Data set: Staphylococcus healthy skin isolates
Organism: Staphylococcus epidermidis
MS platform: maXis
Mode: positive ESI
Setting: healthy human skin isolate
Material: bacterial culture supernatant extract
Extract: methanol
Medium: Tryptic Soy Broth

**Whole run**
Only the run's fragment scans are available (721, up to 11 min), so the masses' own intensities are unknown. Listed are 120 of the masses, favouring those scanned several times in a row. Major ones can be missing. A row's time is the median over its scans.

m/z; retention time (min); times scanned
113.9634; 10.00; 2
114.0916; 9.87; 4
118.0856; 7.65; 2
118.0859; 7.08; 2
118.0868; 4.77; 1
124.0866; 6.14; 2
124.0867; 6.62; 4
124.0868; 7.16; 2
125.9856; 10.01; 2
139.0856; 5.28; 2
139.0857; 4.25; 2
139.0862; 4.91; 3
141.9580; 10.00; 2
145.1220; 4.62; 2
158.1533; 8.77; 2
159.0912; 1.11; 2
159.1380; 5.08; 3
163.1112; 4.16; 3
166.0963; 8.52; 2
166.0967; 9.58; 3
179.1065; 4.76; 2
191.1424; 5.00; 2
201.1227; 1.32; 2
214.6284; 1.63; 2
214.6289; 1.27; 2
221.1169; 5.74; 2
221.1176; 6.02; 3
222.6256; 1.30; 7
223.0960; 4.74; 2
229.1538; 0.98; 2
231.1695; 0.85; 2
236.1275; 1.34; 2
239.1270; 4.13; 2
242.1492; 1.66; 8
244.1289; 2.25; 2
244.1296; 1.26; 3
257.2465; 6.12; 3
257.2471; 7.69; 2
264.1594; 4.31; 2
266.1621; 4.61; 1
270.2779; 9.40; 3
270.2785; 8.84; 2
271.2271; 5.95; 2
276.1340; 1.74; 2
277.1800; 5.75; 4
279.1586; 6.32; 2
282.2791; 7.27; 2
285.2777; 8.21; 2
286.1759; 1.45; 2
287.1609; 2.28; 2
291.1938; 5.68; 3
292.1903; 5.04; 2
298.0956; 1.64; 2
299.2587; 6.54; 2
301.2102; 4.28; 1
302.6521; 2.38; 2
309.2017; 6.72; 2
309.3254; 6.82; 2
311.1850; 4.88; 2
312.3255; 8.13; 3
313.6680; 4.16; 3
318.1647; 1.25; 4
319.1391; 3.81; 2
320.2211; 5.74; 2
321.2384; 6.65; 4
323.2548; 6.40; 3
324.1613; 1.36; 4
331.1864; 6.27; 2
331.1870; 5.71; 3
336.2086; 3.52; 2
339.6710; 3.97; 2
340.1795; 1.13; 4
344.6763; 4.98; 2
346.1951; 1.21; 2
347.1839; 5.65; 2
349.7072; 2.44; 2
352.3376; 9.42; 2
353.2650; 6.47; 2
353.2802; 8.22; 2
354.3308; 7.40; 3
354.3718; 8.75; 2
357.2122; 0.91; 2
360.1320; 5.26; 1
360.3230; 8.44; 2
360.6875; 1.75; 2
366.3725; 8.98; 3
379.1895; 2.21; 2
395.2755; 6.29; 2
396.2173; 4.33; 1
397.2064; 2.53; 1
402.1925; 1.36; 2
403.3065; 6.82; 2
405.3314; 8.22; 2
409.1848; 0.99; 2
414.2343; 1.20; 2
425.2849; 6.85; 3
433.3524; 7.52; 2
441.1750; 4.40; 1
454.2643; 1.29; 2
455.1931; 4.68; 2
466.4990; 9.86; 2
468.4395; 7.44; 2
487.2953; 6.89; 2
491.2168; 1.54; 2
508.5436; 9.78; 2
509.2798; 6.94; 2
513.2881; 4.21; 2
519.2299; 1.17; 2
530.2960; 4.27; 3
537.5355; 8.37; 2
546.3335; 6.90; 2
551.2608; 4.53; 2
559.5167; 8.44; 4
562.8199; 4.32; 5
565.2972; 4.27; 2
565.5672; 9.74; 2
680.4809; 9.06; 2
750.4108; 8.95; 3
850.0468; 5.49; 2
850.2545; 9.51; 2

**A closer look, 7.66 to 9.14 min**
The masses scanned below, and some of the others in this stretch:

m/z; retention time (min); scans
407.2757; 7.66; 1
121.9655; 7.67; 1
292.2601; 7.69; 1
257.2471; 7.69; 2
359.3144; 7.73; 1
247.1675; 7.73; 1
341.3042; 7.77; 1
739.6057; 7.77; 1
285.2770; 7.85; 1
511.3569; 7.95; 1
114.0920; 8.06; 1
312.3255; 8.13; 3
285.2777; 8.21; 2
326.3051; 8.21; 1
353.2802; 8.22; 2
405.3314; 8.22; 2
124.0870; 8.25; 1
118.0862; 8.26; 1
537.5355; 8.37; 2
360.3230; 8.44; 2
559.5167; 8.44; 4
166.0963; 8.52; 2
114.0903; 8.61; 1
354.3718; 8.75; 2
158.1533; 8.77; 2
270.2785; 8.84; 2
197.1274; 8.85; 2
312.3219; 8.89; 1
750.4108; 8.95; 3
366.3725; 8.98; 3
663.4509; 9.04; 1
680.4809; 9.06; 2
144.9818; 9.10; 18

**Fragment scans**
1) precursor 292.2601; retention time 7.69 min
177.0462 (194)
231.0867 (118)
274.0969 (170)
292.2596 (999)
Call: Best ion formula, uncertain: C17H35NNaO+. This ion alone may not settle the call.

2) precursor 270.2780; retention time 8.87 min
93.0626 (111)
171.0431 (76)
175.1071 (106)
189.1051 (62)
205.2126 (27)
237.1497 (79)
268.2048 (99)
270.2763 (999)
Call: Best ion formula, uncertain: C17H36NO+. A better scan would help confirm this.

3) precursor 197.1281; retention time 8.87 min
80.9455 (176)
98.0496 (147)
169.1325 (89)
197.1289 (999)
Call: Best ion formula, uncertain: C10H17N2O2+. A better scan would help confirm this.

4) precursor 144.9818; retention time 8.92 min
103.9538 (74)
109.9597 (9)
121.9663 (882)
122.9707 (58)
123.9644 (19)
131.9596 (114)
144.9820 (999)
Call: Reads as inorganic or metal-containing ion. Estimated probability 0.80.

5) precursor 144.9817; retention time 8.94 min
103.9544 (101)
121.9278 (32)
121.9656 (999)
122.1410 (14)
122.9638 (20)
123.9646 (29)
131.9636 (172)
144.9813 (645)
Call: Reads as inorganic or metal-containing ion. Estimated probability 0.80.

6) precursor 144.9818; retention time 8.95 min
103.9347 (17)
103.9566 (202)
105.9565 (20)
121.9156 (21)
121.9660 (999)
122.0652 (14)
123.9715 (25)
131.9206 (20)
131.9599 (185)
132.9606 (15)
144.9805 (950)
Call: Reads as inorganic or metal-containing ion. Estimated probability 0.80.

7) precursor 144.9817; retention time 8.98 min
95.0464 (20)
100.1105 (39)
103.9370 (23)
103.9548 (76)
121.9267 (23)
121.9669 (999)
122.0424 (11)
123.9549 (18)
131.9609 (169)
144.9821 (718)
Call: Best ion formula, uncertain: C5H2N2NaS+. A better scan would help confirm this. Much of the strong signal is not assigned to this ion.

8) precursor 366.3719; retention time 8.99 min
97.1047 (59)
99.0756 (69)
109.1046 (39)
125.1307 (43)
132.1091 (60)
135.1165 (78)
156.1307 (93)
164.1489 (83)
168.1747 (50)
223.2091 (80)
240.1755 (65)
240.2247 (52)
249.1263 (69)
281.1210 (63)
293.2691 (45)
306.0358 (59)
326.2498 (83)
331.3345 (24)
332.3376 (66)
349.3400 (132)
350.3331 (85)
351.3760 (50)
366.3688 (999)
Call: Best ion formula, uncertain: C24H48NO+. A better scan would help confirm this.

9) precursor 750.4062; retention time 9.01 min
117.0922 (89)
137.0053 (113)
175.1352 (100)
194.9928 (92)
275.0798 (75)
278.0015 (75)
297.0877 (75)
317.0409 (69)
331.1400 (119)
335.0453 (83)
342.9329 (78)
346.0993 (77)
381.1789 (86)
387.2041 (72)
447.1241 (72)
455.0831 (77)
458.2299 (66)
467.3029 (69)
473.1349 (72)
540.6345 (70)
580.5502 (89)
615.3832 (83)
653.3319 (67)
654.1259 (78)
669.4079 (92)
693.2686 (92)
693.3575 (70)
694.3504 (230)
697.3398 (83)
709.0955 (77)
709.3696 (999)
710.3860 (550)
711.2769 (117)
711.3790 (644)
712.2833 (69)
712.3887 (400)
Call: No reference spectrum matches. Ranked ion formulas (unconfirmed): C39H60NO13+, score 0.10. Precursor loses C4H8 to 694.3504.

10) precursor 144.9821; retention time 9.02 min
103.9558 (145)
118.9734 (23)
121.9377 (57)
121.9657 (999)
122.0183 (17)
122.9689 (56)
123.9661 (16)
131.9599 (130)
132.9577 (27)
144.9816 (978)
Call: Reads as inorganic or metal-containing ion. Estimated probability 0.80.

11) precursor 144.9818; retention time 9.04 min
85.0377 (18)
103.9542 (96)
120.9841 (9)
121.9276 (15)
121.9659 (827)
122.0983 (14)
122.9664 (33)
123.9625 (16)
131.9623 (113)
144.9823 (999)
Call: Reads as inorganic or metal-containing ion. Estimated probability 0.80.

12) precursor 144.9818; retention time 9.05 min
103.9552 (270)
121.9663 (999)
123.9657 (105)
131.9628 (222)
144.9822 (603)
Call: Best ion formula, uncertain: C5H2N2NaS+. A better scan would help confirm this. Much of the strong signal is not assigned to this ion.

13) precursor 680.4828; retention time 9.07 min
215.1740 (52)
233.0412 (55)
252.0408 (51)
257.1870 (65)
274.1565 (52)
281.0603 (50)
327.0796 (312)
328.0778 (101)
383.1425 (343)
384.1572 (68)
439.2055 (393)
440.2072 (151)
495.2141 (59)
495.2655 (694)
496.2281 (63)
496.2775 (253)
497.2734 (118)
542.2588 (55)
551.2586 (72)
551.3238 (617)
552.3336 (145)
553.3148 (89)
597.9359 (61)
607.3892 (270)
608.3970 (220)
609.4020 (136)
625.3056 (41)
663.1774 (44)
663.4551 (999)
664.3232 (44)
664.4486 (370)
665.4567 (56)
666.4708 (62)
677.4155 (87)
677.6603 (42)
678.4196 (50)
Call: Best ion formula, uncertain: C42H67NO4P+. Estimated probability 0.82. Likely class: Organic phosphoric acids and derivatives. A better scan would help confirm this.
Peak assignments:
- 666.4708 C41H65NO4P+ loss of CH2
- 664.4486 C41H63NO4P+ loss of CH4
- 663.4551 C42H64O4P+ loss of NH3
- 609.4020 C38H58O4P+ loss of C4H9N
- 607.3892 C38H56O4P+ loss of C4H11N
- 551.3238 C34H48O4P+ loss of C8H19N
- 495.2655 C30H40O4P+ loss of C12H27N
- 439.2055 C26H32O4P+
- 383.1425 C22H24O4P+
- 257.1870 C18H25O+
- 252.0408 C11H11NO4P+

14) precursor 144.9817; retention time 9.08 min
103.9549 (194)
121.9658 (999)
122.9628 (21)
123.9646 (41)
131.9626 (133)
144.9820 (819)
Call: Reads as inorganic or metal-containing ion. Estimated probability 0.80.

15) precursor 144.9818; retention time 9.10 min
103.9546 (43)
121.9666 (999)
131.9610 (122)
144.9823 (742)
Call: Reads as inorganic or metal-containing ion. Estimated probability 0.80.

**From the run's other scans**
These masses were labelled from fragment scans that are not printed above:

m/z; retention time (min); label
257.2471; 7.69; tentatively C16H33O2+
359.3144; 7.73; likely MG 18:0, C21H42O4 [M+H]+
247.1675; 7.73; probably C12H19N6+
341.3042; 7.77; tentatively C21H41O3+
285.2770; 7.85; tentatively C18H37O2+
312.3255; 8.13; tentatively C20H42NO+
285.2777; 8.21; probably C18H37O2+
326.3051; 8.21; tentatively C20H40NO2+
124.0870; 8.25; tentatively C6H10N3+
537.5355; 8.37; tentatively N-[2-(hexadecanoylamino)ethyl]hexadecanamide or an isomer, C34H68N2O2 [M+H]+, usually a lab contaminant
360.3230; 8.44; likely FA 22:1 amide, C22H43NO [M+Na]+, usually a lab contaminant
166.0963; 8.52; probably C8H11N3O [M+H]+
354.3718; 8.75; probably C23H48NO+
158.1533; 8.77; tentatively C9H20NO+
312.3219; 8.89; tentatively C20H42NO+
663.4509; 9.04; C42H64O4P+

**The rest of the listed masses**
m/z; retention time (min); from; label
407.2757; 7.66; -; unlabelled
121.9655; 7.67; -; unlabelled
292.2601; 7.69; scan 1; tentatively C17H35NNaO+
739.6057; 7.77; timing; probably [2M+Na]+ of the molecule that gives 359.3144 (likely MG 18:0)
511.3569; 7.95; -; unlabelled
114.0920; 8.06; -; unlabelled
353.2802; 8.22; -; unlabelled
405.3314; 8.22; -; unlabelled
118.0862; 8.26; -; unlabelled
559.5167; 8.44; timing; probably [M+Na]+ of the molecule that gives 537.5355 (tentatively N-[2-(hexadecanoylamino)ethyl]hexadecanamide or an isomer), usually a lab contaminant
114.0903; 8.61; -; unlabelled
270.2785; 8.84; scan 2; tentatively C17H36NO+
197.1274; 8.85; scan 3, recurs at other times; tentatively C10H17N2O2+ (perhaps background, or a peak's tail)
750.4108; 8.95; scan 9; unlabelled
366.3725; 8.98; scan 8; tentatively C24H48NO+
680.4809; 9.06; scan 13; tentatively C42H67NO4P+
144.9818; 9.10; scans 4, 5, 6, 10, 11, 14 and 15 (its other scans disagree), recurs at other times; probably an inorganic or metal-containing ion (perhaps background, or a peak's tail)

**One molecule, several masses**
- At 7.73 min, 2 masses probably come from one molecule, likely MG 18:0 (C21H42O4): 359.3144 [M+H]+ and 739.6057 [2M+Na]+.
- At 8.37 min, 2 masses probably come from one molecule, tentatively N-[2-(hexadecanoylamino)ethyl]hexadecanamide or an isomer (C34H68N2O2), usually a lab contaminant: 537.5355 [M+H]+ and 559.5167 [M+Na]+.